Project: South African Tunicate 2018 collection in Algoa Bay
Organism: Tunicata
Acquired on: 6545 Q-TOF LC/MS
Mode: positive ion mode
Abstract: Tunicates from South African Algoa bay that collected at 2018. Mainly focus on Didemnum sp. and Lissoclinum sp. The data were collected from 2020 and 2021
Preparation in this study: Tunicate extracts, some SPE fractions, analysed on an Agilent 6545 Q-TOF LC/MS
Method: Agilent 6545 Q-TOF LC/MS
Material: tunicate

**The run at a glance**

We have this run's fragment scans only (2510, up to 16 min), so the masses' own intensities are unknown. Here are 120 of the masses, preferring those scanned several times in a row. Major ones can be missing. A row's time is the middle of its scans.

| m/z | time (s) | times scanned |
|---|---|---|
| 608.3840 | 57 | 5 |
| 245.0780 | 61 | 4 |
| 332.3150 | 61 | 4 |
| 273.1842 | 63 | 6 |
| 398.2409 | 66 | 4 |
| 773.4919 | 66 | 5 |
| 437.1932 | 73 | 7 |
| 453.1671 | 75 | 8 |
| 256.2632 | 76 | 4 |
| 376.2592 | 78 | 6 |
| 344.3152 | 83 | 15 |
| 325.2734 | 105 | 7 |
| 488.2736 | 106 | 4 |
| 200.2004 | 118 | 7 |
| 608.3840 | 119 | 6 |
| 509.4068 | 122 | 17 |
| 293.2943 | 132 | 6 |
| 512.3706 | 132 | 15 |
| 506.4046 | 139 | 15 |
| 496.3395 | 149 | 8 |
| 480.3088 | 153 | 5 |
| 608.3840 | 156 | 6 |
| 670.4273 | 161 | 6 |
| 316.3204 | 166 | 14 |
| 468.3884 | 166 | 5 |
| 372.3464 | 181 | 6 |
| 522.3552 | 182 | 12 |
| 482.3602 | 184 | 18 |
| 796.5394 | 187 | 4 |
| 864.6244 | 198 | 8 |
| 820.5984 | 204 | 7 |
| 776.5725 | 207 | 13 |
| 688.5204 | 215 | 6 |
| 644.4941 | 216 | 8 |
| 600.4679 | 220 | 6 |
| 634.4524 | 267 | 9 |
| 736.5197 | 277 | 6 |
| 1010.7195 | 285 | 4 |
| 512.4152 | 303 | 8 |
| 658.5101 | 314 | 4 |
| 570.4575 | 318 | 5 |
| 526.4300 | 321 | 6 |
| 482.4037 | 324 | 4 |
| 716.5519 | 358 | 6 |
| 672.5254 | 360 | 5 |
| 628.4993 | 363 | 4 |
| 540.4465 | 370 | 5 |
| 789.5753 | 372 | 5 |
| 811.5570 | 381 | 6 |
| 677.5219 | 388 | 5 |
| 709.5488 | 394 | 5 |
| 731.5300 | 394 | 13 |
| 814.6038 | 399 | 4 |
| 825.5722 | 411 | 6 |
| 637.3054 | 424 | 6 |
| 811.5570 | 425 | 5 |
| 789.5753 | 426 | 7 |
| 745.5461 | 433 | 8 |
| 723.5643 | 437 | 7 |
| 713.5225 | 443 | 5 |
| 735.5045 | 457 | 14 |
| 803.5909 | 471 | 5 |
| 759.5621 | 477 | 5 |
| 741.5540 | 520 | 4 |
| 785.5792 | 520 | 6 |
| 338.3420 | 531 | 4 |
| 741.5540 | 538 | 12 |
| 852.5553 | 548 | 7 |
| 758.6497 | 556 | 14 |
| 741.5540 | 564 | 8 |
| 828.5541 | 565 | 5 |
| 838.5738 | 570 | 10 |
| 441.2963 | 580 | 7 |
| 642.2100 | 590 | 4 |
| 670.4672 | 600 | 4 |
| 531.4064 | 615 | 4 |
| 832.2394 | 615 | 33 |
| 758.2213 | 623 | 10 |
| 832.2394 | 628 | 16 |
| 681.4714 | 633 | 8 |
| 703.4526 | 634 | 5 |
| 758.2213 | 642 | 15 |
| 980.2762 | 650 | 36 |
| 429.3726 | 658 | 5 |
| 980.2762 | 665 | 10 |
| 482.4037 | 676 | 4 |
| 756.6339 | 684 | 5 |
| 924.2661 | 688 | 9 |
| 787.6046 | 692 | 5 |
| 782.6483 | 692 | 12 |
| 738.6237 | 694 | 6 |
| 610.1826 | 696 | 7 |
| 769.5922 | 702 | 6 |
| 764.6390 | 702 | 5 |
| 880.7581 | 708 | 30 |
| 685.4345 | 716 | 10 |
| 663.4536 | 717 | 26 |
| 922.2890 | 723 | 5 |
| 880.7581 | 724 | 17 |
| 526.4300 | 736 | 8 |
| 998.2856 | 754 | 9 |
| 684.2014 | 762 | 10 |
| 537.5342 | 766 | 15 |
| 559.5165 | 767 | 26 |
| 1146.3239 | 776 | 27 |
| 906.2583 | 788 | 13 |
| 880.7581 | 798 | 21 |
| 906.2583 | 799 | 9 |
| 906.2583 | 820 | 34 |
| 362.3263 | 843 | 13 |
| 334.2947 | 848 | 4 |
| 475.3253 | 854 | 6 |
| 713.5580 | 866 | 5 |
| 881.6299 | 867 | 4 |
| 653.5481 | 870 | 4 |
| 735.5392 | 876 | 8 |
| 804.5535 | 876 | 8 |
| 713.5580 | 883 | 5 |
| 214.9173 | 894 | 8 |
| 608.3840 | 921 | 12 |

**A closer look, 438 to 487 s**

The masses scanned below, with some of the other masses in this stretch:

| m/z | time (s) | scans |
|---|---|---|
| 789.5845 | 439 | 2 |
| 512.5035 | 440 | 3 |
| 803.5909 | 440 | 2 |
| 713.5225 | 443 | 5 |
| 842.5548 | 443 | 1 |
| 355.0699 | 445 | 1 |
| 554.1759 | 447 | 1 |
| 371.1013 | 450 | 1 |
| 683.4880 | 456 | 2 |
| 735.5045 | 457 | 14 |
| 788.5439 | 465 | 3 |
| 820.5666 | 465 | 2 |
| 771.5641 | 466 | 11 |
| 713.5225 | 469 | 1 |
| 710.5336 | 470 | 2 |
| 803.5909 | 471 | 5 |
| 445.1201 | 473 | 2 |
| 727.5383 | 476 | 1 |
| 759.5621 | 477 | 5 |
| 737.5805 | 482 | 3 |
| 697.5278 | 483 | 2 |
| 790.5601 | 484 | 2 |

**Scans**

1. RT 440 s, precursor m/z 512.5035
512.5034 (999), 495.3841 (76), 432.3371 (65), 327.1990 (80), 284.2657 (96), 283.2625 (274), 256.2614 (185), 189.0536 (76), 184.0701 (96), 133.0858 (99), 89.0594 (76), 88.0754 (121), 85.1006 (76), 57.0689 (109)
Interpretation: Small ions: 89.0594 C4H9O2+, 88.0754 C4H10NO+, 85.1006 C6H13+. Formula: undetermined. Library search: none.

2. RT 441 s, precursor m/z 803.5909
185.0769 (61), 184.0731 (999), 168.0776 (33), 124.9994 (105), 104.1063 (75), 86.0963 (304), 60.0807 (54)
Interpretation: Small ions: 104.1063 C5H14NO+, 86.0963 C5H12N+, 60.0807 C3H10N+. Formula: undetermined. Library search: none.

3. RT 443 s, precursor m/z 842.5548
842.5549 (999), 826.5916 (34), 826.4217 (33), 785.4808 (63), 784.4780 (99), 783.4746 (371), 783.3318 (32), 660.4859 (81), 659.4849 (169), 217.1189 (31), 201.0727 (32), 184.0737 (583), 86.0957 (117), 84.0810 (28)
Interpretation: Best ion formula, uncertain: C43H82NNaO11P+.
Peaks: 842.5549 C43H82NNaO11P+ (precursor) | 783.4746 C40H73NaO11P+ | 217.1189 C12H18NaO2+ | 201.0727 C7H14NaO5+ | 86.0957 C5H12N+ | 84.0810 C5H10N+

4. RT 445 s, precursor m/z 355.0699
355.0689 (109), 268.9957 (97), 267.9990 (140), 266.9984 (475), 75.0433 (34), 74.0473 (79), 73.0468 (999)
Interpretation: Likely siloxane background ion.

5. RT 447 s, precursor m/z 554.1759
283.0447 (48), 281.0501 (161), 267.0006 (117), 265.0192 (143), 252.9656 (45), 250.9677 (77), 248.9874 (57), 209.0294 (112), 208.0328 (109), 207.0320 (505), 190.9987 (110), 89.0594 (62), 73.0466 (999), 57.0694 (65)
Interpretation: Likely siloxane background ion.

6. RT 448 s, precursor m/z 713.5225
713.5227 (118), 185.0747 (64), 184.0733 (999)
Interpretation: Tentatively the lipid SM 34:4;O3 (C39H73N2O7P, [M+H]+).

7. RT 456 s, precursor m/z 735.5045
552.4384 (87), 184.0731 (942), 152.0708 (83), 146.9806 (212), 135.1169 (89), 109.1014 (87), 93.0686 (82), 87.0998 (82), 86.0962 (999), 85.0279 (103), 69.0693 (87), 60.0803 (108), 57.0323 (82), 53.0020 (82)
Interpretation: Composition C39H73N2NaO7P+; not identified further.
Peaks: 152.0708 C8H10NO2+ | 146.9806 C4N2NaO3+ | 135.1169 C10H15+ | 109.1014 C8H13+ | 86.0962 C5H12N+ | 85.0279 C4H5O2+ | 69.0693 C5H9+ | 60.0803 C3H10N+ | 53.0020 C3HO+

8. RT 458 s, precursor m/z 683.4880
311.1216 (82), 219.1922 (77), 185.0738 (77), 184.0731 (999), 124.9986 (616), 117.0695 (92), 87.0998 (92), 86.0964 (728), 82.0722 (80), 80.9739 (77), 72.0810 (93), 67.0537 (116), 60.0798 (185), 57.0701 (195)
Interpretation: Small ions: 117.0695 C9H9+, 86.0964 C5H12N+, 72.0810 C4H10N+, 67.0537 C5H7+, 57.0701 C4H9+. Formula: undetermined. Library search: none.

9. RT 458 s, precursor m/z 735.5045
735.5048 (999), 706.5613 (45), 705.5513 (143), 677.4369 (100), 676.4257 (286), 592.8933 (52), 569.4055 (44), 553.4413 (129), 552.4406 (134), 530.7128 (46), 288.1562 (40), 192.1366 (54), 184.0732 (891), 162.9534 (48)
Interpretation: Best ion formula, uncertain: C39H73N2NaO7P+. This scan alone may not settle the call.
Peaks: 735.5048 C39H73N2NaO7P+ (precursor) | 677.4369 C36H65NNaO7P+• | 192.1366 C10H19NNaO+ | 162.9534 C2N2O5P+

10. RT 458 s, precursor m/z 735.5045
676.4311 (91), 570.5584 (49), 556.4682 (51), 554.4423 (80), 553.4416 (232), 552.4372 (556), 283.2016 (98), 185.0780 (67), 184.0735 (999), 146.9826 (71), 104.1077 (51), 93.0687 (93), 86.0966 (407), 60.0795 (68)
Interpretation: Composition C39H73N2NaO7P+; not identified further. Class: Sphingolipids.
Peaks: 676.4311 C36H64NNaO7P+ | 570.5584 C37H73NNaO+ | 556.4682 C34H63NNaO3+ | 146.9826 C2H5NaO4P+ | 104.1077 C5H14NO+ | 86.0966 C5H12N+

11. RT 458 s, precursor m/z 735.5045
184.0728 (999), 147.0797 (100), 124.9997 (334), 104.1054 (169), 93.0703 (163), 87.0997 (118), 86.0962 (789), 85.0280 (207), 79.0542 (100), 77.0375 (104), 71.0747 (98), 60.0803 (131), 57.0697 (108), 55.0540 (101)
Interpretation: Composition C39H73N2NaO7P+; not identified further.
Peaks: 147.0797 C10H11O+ | 93.0703 C7H9+ | 86.0962 C5H12N+ | 85.0280 C4H5O2+ | 79.0542 C6H7+ | 77.0375 C6H5+ | 60.0803 C3H10N+ | 57.0697 C4H9+ | 55.0540 C4H7+

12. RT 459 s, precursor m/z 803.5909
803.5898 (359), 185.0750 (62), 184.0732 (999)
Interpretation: Best ion formula, uncertain: C43H84N2O9P+.

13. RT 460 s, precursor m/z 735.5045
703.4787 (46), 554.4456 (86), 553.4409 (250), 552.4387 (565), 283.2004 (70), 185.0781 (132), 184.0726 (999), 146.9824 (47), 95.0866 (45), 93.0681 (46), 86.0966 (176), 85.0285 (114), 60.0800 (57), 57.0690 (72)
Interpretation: Best ion formula, uncertain: C39H73N2NaO7P+.
Peaks: 703.4787 C38H69N2NaO6P+ | 146.9824 C2H5NaO4P+ | 86.0966 C5H12N+ | 85.0285 C4H5O2+ | 60.0800 C3H10N+ | 57.0690 C4H9+

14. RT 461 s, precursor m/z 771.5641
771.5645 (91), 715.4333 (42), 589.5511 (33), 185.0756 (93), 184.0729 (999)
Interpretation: Likely the lipid PC 34:4 (C42H76NO8P, [M+NH4]+).

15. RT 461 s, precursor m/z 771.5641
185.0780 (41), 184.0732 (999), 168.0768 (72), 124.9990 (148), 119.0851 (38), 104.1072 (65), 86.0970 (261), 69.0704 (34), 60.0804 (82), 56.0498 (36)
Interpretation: Best ion formula, uncertain: C42H80N2O8P+.
Peaks: 104.1072 C5H14NO+ | 86.0970 C5H12N+ | 60.0804 C3H10N+

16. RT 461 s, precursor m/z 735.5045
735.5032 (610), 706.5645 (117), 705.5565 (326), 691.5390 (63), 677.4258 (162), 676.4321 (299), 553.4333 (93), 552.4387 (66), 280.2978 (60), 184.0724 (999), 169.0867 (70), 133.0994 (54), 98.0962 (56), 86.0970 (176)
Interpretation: Best ion formula, uncertain: C39H73N2NaO7P+. This scan alone may not settle the call.
Peaks: 735.5032 C39H73N2NaO7P+ (precursor) | 677.4258 C35H63N2NaO7P+ | 676.4321 C36H64NNaO7P+ | 98.0962 C6H12N+ | 86.0970 C5H12N+

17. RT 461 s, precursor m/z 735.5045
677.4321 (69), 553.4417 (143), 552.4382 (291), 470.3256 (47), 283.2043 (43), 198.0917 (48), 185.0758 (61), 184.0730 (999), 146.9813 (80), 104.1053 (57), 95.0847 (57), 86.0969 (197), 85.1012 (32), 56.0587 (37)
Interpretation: Best ion formula, uncertain: C39H73N2NaO7P+.
Peaks: 198.0917 C13H12NO+ | 146.9813 C2H5NaO4P+ | 95.0847 C7H11+ | 86.0969 C5H12N+

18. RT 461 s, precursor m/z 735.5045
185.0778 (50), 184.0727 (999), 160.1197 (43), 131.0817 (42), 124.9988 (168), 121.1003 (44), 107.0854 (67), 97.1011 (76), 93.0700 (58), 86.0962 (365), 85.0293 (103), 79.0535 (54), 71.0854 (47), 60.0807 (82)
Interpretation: Composition C39H73N2NaO7P+; not identified further. Class: Sphingolipids. This scan alone may not settle the call.
Peaks: 131.0817 C5H11N2O2+ | 121.1003 C9H13+ | 107.0854 C8H11+ | 97.1011 C7H13+ | 93.0700 C7H9+ | 86.0962 C5H12N+ | 85.0293 C4H5O2+ | 79.0535 C6H7+ | 71.0854 C5H11+ | 60.0807 C3H10N+

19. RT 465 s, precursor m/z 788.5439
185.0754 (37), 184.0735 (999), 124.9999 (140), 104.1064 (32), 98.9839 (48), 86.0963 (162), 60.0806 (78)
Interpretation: Likely the lipid PS 36:2 (C42H78NO10P, [M+H]+).
Peaks: 124.9999 C2H6O4P+ | 98.9839 H4O4P+ | 86.0963 C5H12N+ | 60.0806 C3H10N+

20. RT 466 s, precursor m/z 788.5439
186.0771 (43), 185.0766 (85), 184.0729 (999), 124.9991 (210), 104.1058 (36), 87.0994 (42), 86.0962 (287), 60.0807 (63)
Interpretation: Likely the lipid PS 36:2 (C42H78NO10P, [M+H]+).
Peaks: 124.9991 C2H6O4P+ | 86.0962 C5H12N+ | 60.0807 C3H10N+

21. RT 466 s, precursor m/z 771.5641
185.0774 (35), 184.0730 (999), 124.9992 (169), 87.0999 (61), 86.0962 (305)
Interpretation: Best ion formula, uncertain: C42H80N2O8P+.
Peaks: 124.9992 C2H6O4P+ | 86.0962 C5H12N+

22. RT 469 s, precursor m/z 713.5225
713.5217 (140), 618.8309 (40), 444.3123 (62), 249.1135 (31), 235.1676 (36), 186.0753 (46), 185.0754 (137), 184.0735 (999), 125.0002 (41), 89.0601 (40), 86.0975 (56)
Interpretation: Ion C39H74N2O7P+, likely [M+H]+ of C39H73N2O7P; structure open.
Peaks: 713.5217 C39H74N2O7P+ (precursor) | 125.0002 C2H6O4P+

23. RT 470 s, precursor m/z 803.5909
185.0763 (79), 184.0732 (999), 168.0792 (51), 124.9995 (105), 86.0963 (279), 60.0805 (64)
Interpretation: Small ions: 86.0963 C5H12N+, 60.0805 C3H10N+. Formula: undetermined. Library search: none.

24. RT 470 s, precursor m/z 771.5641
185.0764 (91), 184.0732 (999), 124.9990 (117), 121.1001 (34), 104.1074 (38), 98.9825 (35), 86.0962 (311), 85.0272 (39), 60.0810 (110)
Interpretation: Best ion formula, uncertain: C42H80N2O8P+.
Peaks: 86.0962 C5H12N+ | 60.0810 C3H10N+

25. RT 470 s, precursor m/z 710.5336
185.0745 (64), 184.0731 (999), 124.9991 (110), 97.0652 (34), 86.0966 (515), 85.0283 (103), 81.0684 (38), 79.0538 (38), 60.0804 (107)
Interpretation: Small ions: 86.0966 C5H12N+, 85.0283 C4H5O2+, 60.0804 C3H10N+. Formula: undetermined. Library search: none.

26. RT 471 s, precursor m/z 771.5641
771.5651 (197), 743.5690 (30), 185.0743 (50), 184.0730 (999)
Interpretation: Likely the lipid PC 34:4 (C42H76NO8P, [M+NH4]+).

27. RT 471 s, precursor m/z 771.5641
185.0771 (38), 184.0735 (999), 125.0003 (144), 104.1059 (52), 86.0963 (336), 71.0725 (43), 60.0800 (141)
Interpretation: Best ion formula, uncertain: C42H80N2O8P+.
Peaks: 125.0003 C2H6O4P+ | 86.0963 C5H12N+ | 60.0800 C3H10N+

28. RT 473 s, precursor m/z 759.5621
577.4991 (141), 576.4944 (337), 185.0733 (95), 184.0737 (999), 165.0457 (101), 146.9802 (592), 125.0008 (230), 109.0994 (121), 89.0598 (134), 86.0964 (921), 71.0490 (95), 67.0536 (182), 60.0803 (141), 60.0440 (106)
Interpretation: Best ion formula, uncertain: C39H81N2NaO8P+. Class: Sphingolipids. This scan alone may not settle the call.
Peaks: 576.4944 C34H67NNaO4+ | 86.0964 C5H12N+ | 71.0490 C4H7O+ | 67.0536 C5H7+ | 60.0803 C3H10N+ | 60.0440 C2H6NO+

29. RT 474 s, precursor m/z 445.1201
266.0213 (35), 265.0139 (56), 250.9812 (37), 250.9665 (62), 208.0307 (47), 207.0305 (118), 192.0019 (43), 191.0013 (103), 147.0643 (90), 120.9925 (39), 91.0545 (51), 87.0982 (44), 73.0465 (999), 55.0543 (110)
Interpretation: Likely siloxane background ion.

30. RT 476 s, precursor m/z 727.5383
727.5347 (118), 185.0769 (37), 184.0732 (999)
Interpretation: Formula candidates: C40H76N2O7P+, score 0.42. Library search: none.

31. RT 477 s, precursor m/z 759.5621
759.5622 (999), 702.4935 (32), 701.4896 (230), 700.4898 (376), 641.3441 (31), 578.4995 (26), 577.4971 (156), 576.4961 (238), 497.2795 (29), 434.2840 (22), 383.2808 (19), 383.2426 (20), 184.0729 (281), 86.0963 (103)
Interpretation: Tentatively the lipid SM 34:0;O4 (C39H81N2O8P, [M+Na]+).
Peaks: 759.5622 C39H81N2NaO8P+ (precursor) | 700.4898 C36H72NNaO8P+ | 86.0963 C5H12N+

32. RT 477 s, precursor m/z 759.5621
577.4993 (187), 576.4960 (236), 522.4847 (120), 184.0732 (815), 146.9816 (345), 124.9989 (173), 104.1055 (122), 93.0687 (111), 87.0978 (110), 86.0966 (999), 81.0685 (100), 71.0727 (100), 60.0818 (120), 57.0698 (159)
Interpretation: Best ion formula, uncertain: C39H81N2NaO8P+. This ion alone may not settle the call.
Peaks: 522.4847 C31H65NNaO3+ | 146.9816 C2H5NaO4P+ | 86.0966 C5H12N+ | 57.0698 C4H9+

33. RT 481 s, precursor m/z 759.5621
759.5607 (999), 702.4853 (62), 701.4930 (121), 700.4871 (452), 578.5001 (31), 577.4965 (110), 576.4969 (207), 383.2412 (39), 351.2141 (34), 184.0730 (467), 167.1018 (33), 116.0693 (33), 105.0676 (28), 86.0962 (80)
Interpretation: Composition C39H81N2NaO8P+; not identified further. Class: Sphingolipids.
Peaks: 759.5607 C39H81N2NaO8P+ (precursor) | 700.4871 C36H72NNaO8P+ | 167.1018 C5H15N2O4+ | 86.0962 C5H12N+

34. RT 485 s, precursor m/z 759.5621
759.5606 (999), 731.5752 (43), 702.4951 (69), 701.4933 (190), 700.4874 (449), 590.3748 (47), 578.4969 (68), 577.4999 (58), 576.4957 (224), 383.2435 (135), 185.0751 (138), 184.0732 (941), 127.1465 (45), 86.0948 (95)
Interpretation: Composition C39H81N2NaO8P+; not identified further. Class: Sphingolipids. This scan alone may not settle the call.
Peaks: 759.5606 C39H81N2NaO8P+ (precursor) | 700.4874 C36H72NNaO8P+

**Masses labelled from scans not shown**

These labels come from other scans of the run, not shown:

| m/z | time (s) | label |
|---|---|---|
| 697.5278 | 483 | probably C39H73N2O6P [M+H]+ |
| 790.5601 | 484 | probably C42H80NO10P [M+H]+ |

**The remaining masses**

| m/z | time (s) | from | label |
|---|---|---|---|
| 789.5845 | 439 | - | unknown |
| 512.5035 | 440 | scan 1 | unknown |
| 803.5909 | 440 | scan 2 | unknown |
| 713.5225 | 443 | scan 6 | tentatively SM 34:4;O3, C39H73N2O7P [M+H]+ |
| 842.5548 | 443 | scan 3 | tentatively C43H82NNaO11P+ |
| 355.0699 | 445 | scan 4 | probably a siloxane background ion |
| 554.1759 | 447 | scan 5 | probably a siloxane background ion |
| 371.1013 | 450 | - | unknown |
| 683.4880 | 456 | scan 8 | unknown |
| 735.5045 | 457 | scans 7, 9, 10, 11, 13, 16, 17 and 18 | C39H73N2NaO7P+ |
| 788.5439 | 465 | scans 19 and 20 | likely PS 36:2, C42H78NO10P [M+H]+ |
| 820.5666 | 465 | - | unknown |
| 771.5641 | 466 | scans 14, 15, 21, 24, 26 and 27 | likely PC 34:4, C42H76NO8P [M+NH4]+ |
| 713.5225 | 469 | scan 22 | probably C39H73N2O7P [M+H]+ |
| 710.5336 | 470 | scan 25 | unknown |
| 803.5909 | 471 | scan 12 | tentatively C43H84N2O9P+ |
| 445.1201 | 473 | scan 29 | probably a siloxane background ion |
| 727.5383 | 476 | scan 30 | unknown |
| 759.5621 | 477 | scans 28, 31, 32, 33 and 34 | tentatively SM 34:0;O4, C39H81N2O8P [M+Na]+ |
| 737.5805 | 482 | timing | probably [M+H]+ of the molecule that gives 759.5621 (tentatively SM 34:0;O4) |

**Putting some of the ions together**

- At 477 s, 2 masses probably come from one molecule, tentatively SM 34:0;O4 (C39H81N2O8P): 759.5621 [M+Na]+ and 737.5805 [M+H]+.